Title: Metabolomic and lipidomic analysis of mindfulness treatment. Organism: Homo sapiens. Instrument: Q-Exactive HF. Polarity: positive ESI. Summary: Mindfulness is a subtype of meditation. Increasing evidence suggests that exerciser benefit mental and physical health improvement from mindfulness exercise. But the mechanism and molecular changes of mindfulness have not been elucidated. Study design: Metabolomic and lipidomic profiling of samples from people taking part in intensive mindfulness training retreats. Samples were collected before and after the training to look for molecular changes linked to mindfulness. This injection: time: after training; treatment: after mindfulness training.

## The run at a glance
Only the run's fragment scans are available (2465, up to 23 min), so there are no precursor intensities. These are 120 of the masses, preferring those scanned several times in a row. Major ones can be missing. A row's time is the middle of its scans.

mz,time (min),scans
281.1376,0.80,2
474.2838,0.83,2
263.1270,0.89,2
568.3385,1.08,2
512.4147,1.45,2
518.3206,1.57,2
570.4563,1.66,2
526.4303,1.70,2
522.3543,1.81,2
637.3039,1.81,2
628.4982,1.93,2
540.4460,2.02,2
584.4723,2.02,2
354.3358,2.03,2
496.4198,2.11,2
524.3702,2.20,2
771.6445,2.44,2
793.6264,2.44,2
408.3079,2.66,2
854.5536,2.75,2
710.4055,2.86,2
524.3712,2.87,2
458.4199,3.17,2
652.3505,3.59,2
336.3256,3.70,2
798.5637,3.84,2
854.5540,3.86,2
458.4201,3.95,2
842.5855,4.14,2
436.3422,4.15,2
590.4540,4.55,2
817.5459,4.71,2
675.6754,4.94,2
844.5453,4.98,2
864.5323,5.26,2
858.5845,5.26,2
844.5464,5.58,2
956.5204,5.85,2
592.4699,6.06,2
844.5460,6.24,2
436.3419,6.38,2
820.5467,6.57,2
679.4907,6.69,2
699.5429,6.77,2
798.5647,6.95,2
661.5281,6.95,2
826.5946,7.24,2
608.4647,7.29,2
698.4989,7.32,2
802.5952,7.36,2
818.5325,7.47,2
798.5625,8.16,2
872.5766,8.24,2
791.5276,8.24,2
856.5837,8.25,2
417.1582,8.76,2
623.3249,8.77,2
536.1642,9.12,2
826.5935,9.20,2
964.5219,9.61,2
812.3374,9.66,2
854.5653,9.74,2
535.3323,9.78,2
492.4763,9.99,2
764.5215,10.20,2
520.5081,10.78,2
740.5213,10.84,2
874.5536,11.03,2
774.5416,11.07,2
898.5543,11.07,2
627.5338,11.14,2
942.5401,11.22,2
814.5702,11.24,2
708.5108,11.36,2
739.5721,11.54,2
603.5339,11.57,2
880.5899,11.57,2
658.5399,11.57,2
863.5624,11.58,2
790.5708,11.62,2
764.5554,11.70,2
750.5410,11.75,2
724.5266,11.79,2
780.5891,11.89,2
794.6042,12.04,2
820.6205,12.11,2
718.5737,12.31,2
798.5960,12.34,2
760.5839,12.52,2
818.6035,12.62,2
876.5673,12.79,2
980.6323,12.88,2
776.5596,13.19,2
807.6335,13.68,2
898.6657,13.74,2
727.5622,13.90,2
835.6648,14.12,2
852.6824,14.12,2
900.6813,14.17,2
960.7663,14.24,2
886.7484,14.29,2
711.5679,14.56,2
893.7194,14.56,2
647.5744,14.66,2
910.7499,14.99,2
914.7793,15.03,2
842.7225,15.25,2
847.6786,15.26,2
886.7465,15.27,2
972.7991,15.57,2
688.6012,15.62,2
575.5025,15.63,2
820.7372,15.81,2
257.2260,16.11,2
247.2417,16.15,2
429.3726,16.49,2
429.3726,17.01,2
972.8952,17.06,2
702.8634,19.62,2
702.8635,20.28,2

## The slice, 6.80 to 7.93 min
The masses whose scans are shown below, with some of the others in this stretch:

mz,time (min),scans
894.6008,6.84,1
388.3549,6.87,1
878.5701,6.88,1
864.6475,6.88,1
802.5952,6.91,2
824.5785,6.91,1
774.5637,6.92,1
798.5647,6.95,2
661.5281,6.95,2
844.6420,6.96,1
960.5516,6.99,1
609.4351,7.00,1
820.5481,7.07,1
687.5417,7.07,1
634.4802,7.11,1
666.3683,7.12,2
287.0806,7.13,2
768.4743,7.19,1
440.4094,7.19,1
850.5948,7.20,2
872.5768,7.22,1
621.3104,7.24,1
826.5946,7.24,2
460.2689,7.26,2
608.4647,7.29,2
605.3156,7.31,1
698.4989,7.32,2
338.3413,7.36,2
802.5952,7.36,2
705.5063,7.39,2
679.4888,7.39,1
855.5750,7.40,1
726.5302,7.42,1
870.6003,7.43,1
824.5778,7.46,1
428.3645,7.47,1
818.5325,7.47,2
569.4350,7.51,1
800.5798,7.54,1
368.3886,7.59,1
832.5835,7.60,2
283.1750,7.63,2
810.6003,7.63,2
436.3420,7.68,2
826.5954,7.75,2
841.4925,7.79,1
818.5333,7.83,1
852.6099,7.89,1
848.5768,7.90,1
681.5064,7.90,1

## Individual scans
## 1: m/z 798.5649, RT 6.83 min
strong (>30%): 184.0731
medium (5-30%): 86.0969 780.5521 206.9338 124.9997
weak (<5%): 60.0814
Lipid PC 36:4;O (C44H80NO9P, [M+H]+); chains and positions are not fixed. (p = 0.96).
Fragment ions: 206.9338 C4O8P+; 184.0731 C5H15NO4P+; 124.9997 C2H6O4P+; 86.0969 C5H12N+

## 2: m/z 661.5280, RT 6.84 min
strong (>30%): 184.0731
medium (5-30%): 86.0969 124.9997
[M+H]+ of SM 31:1;O2, C36H73N2O6P (rule-based lipid annotation).
Fragment ions: 184.0731 C5H15NO4P+; 124.9997 C2H6O4P+; 86.0969 C5H12N+

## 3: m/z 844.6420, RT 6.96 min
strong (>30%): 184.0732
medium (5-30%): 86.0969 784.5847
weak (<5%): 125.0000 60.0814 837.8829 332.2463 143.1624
Best ion formula, uncertain: C47H91NO9P+. (p = 0.65). Likely class: Glycerophospholipids.
Fragment ions: 784.5847 C44H83NO8P+ (loss of C3H8O); 184.0732 C5H15NO4P+; 86.0969 C5H12N+

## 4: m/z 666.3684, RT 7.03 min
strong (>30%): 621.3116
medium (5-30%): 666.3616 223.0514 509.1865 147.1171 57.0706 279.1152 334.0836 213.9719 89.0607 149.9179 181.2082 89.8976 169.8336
Neutral losses: C2H7N to 621.3116. Small ions: 147.1171 C11H15+, 57.0706 C4H9+.

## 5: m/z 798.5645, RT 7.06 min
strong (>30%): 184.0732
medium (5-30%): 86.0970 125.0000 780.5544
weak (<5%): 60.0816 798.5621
Lipid PC 36:4;O (C44H80NO9P, [M+H]+); chains and positions are not fixed. (p = 0.96).
Fragment ions: 798.5621 C44H81NO9P+ (precursor); 780.5544 C44H79NO8P+ (loss of H2O); 184.0732 C5H15NO4P+; 125.0000 C2H6O4P+; 86.0970 C5H12N+

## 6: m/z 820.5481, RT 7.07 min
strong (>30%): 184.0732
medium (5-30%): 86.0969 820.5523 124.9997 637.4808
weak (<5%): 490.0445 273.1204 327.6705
Probably PC 38:7;O, C46H78NO9P, as [M+H]+. (p = 0.88).
Fragment ions: 820.5523 C46H79NO9P+ (precursor); 637.4808 C34H70O8P+; 184.0732 C5H15NO4P+; 124.9997 C2H6O4P+; 86.0969 C5H12N+

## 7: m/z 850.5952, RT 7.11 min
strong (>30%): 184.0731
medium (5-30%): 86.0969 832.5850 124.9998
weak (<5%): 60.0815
Likely formula C48H84NO9P ([M+H]+, ion C48H85NO9P+). (p = 0.89). Likely class: Glycerophospholipids.
Fragment ions: 832.5850 C48H83NO8P+ (loss of H2O); 184.0731 C5H15NO4P+; 124.9998 C2H6O4P+; 86.0969 C5H12N+

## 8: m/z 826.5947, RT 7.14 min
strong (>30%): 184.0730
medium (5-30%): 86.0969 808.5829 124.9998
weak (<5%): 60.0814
Likely formula C46H84NO9P ([M+H]+, ion C46H85NO9P+). (p = 0.86). Likely class: Glycerophospholipids.
Fragment ions: 184.0730 C5H15NO4P+; 124.9998 C2H6O4P+; 86.0969 C5H12N+

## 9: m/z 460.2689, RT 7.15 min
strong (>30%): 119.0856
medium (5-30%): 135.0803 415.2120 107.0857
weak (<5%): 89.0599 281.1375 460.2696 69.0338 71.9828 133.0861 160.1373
Best ion formula, uncertain: C26H38NO6+. This scan alone may not settle the call. (p = 0.80).
Fragment ions: 460.2696 C26H38NO6+ (precursor); 415.2120 C24H31O6+ (loss of C2H7N); 135.0803 C9H11O+; 119.0856 C9H11+; 107.0857 C8H11+

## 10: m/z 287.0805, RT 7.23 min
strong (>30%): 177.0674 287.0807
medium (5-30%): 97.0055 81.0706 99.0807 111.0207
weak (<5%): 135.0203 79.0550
Tentatively CCC1(COP(C)(=O)OC)COP(C)(=O)OC1 or a related isomer (C9H20O6P2, [M+H]+). (p = 0.53). Likely class: Organooxygen compounds.
Fragment ions: 287.0807 C9H21O6P2+ (precursor); 177.0674 C7H14O3P+; 111.0207 C2H8O3P+; 99.0807 C6H11O+; 97.0055 CH6O3P+; 81.0706 C6H9+
Structure candidates for C9H20O6P2 [M+H]+, most likely first: CCC1(COP(C)(=O)OC)COP(C)(=O)OC1, p=0.48; other, p=0.52

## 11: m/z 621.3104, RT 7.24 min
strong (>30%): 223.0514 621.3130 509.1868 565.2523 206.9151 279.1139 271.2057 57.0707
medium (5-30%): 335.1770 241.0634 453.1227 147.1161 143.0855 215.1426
Likely formula C33H50O7P2 ([M+H]+, ion C33H51O7P2+). (p = 0.94).
Fragment ions: 621.3130 C33H51O7P2+ (precursor); 509.1868 C25H35O7P2+; 453.1227 C21H27O7P2+; 279.1139 C8H25O6P2+; 271.2057 C19H27O+; 241.0634 C11H14O4P+; 143.0855 C11H11+; 57.0707 C4H9+

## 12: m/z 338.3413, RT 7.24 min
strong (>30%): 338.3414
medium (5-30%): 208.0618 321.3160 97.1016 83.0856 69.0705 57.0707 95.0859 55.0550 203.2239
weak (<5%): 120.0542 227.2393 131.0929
Composition C22H44NO+; not identified further. (p = 1.00).
Fragment ions: 338.3414 C22H44NO+ (precursor); 321.3160 C22H41O+ (loss of NH3); 97.1016 C7H13+; 95.0859 C7H11+; 83.0856 C6H11+; 69.0705 C5H9+; 57.0707 C4H9+; 55.0550 C4H7+

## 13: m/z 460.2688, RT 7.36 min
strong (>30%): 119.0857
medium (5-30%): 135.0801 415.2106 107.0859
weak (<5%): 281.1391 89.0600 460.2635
Small ions: 119.0857 C9H11+, 107.0859 C8H11+.

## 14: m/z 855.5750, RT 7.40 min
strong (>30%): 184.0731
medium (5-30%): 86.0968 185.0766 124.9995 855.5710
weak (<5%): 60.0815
Probably PC 42:10, C50H80NO8P, as [M+H]+. What was isolated is the M+1 isotope of that ion. (p = 0.73)

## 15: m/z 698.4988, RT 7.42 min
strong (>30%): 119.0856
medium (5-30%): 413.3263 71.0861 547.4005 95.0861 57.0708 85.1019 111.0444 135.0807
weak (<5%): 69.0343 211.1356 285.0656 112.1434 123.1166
Best ion formula, uncertain: C42H68NO7+. (p = 0.64).
Fragment ions: 547.4005 C33H55O6+; 413.3263 C24H45O5+; 135.0807 C9H11O+; 119.0856 C9H11+; 111.0444 C6H7O2+; 95.0861 C7H11+; 85.1019 C6H13+; 71.0861 C5H11+; 57.0708 C4H9+
Structure candidates for C42H64O7 [M+NH4]+, most likely first: CCCCCCCCCCCCCCCCCC(=O)OCC(O)C1OC(c2ccc(C)c(C)c2)OC2COC(c3ccc(C)c(C)c3)OC21, p=0.33; other, p=0.67

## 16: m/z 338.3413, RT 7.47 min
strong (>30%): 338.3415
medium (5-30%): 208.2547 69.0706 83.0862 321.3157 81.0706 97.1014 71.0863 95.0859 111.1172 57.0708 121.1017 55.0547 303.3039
Composition C22H44NO+; not identified further. (p = 1.00).
Fragment ions: 338.3415 C22H44NO+ (precursor); 321.3157 C22H41O+ (loss of NH3); 121.1017 C9H13+; 111.1172 C8H15+; 97.1014 C7H13+; 95.0859 C7H11+; 83.0862 C6H11+; 81.0706 C6H9+; 71.0863 C5H11+; 69.0706 C5H9+; 57.0708 C4H9+; 55.0547 C4H7+

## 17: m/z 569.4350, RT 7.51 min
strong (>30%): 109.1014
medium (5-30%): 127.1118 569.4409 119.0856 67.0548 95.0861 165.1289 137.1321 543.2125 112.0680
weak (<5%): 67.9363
Best ion formula, uncertain: C40H57O2+. (p = 0.50).
Fragment ions: 569.4409 C40H57O2+ (precursor); 137.1321 C10H17+; 127.1118 C8H15O+; 119.0856 C9H11+; 109.1014 C8H13+; 95.0861 C7H11+; 67.0548 C5H7+

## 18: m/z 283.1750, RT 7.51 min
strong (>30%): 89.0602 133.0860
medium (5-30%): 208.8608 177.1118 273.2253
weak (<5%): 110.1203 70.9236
[M+H]+ of C12H26O7; probably Hexaethylene glycol, OCCOCCOCCOCCOCCOCCO or a near isomer. (p = 0.79). Likely class: Organooxygen compounds.
Fragment ions: 177.1118 C8H17O4+; 133.0860 C6H13O3+; 89.0602 C4H9O2+
Structure candidates for C12H26O7 [M+H]+, most likely first: Hexaethylene glycol, OCCOCCOCCOCCOCCOCCO, p=0.46; other, p=0.54

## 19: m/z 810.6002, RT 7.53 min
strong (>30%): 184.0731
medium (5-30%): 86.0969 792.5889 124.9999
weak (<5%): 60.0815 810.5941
[M+H]+ of PC 38:4, C46H84NO8P (rule-based lipid annotation).
Fragment ions: 810.5941 C46H85NO8P+ (precursor); 792.5889 C46H83NO7P+ (loss of H2O); 184.0731 C5H15NO4P+; 124.9999 C2H6O4P+; 86.0969 C5H12N+

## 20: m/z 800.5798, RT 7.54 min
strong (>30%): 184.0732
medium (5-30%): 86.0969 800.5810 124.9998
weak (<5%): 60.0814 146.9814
Best ion formula, uncertain: C44H83NO9P+. (p = 0.88). Likely class: Glycerophospholipids.
Fragment ions: 800.5810 C44H83NO9P+ (precursor); 184.0732 C5H15NO4P+; 124.9998 C2H6O4P+; 86.0969 C5H12N+

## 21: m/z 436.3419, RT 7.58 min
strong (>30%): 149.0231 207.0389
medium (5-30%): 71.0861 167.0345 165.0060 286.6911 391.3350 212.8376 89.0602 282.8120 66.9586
Likely formula C26H42O4 ([M+NH4]+, ion C26H46NO4+). (p = 0.87). Likely class: Benzene and substituted derivatives.
Fragment ions: 167.0345 C8H7O4+; 149.0231 C8H5O3+; 71.0861 C5H11+
Structure candidates for C26H42O4 [M+NH4]+, most likely first: Dinonyl phthalate, CCCCCCCCCOC(=O)c1ccccc1C(=O)OCCCCCCCCC, p=0.11; Octyl decyl phthalate, CCCCCCCCCCOC(=O)c1ccccc1C(=O)OCCCCCCCC, p=0.05; 1-O-heptyl 2-O-undecyl benzene-1,2-dicarboxylate, CCCCCCCCCCCOC(=O)c1ccccc1C(=O)OCCCCCCC, p=0.04; bis(2-ethylheptyl) benzene-1,2-dicarboxylate, CCCCCC(CC)COC(=O)c1ccccc1C(=O)OCC(CC)CCCCC, p=0.03; other, p=0.77

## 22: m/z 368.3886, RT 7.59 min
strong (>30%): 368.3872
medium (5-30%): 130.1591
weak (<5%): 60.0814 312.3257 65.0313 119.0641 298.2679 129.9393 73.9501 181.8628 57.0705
Formula candidates: C24H50NO+, score 0.74. The first would be C24H49NO as [M+H]+. Assuming C24H50NO+: peaks explained: 312.3257 C20H42NO+, 130.1591 C8H20N+, 60.0814 C3H10N+, 57.0705 C4H9+.

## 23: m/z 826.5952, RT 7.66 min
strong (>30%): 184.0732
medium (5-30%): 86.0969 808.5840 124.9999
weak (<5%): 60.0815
Likely formula C46H84NO9P ([M+H]+, ion C46H85NO9P+). (p = 0.86). Likely class: Glycerophospholipids.
Fragment ions: 808.5840 C46H83NO8P+ (loss of H2O); 184.0732 C5H15NO4P+; 124.9999 C2H6O4P+; 86.0969 C5H12N+

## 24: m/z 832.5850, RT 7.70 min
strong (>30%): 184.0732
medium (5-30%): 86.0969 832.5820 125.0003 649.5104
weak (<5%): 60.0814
phosphatidylcholine; PC 40:7; C48H82NO8P; [M+H]+. Only the total of carbons and double bonds is known.
Fragment ions: 832.5820 C48H83NO8P+ (precursor); 184.0732 C5H15NO4P+; 125.0003 C2H6O4P+; 86.0969 C5H12N+

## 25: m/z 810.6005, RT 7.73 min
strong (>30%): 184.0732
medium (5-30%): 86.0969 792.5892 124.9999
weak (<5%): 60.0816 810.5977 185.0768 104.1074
phosphatidylcholine; PC 38:4; C46H84NO8P; [M+H]+.
Fragment ions: 810.5977 C46H85NO8P+ (precursor); 792.5892 C46H83NO7P+ (loss of H2O); 184.0732 C5H15NO4P+; 124.9999 C2H6O4P+; 86.0969 C5H12N+

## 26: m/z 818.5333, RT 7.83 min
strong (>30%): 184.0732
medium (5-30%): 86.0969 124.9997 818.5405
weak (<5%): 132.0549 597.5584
Lipid PC 38:8;O (C46H76NO9P, [M+H]+); chains and positions are not fixed. (p = 0.94).
Fragment ions: 818.5405 C46H77NO9P+ (precursor); 184.0732 C5H15NO4P+; 124.9997 C2H6O4P+; 86.0969 C5H12N+

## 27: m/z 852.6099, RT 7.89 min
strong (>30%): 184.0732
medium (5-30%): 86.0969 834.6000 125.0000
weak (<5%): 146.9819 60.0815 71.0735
Probably PC 40:5;O, C48H86NO9P, as [M+H]+. (p = 0.74).
Fragment ions: 834.6000 C48H85NO8P+ (loss of H2O); 184.0732 C5H15NO4P+; 125.0000 C2H6O4P+; 86.0969 C5H12N+

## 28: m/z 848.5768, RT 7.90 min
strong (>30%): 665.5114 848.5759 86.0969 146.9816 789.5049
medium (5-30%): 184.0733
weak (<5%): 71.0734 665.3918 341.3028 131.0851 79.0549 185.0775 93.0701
Probably PC 38:4;O, C46H84NO9P, as [M+Na]+. (p = 0.78).
Fragment ions: 848.5759 C46H84NNaO9P+ (precursor); 789.5049 C43H75NaO9P+ (loss of C3H9N); 146.9816 C2H5NaO4P+; 86.0969 C5H12N+

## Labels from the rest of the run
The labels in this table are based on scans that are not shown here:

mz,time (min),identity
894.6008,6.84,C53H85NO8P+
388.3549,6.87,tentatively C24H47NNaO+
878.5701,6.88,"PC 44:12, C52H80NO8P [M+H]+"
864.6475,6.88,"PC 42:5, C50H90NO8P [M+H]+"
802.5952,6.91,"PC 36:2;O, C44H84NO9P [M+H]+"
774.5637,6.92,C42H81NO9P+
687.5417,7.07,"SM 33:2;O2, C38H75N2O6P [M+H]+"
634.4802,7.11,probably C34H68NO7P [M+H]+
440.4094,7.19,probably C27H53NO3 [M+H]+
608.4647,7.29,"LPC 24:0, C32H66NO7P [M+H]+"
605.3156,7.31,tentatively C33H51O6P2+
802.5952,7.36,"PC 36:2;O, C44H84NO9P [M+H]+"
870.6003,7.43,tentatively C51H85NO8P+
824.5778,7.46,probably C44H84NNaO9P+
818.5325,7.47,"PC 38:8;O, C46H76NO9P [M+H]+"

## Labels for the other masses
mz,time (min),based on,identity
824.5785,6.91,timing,probably [M+Na]+ of the molecule that gives 802.5952 (PC 36:2;O)
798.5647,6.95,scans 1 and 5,"PC 36:4;O, C44H80NO9P [M+H]+"
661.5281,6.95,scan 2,"SM 31:1;O2, C36H73N2O6P [M+H]+"
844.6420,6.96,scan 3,tentatively C47H91NO9P+
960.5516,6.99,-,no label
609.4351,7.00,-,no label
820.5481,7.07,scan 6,"likely PC 38:7;O, C46H78NO9P [M+H]+"
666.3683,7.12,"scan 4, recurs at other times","no label (perhaps background, or a peak's tail)"
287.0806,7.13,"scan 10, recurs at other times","tentatively CCC1(COP(C)(=O)OC)COP(C)(=O)OC1 or an isomer, C9H20O6P2 [M+H]+, usually a lab contaminant (perhaps background, or a peak's tail)"
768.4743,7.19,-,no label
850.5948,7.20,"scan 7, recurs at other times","probably C48H84NO9P [M+H]+ (perhaps background, or a peak's tail)"
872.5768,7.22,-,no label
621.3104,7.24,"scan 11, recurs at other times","probably C33H50O7P2 [M+H]+ (perhaps background, or a peak's tail)"
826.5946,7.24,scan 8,probably C46H84NO9P [M+H]+
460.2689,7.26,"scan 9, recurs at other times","tentatively C26H38NO6+ (perhaps background, or a peak's tail)"
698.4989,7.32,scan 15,tentatively C42H68NO7+
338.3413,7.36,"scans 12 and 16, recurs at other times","C22H44NO+ (perhaps background, or a peak's tail)"
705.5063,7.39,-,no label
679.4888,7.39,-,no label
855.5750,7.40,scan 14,perhaps an isotope peak of C50H81NO8P+
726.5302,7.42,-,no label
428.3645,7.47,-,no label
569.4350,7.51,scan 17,tentatively C40H57O2+
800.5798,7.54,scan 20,tentatively C44H83NO9P+
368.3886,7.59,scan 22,no label
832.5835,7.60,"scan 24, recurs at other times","PC 40:7, C48H82NO8P [M+H]+ (perhaps background, or a peak's tail)"
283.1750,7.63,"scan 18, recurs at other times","likely Hexaethylene glycol or an isomer, C12H26O7 [M+H]+, usually a lab contaminant (perhaps background, or a peak's tail)"
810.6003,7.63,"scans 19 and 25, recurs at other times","PC 38:4, C46H84NO8P [M+H]+ (perhaps background, or a peak's tail)"
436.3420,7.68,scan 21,probably C26H42O4 [M+NH4]+
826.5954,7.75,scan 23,probably C46H84NO9P [M+H]+
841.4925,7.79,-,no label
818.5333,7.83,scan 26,"PC 38:8;O, C46H76NO9P [M+H]+"
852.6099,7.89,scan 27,"likely PC 40:5;O, C48H86NO9P [M+H]+"
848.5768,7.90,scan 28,"likely PC 38:4;O, C46H84NO9P [M+Na]+"
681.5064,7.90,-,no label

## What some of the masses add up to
- At 6.91 min, 2 masses probably come from one molecule, PC 36:2;O (C44H84NO9P): 802.5952 [M+H]+ and 824.5785 [M+Na]+.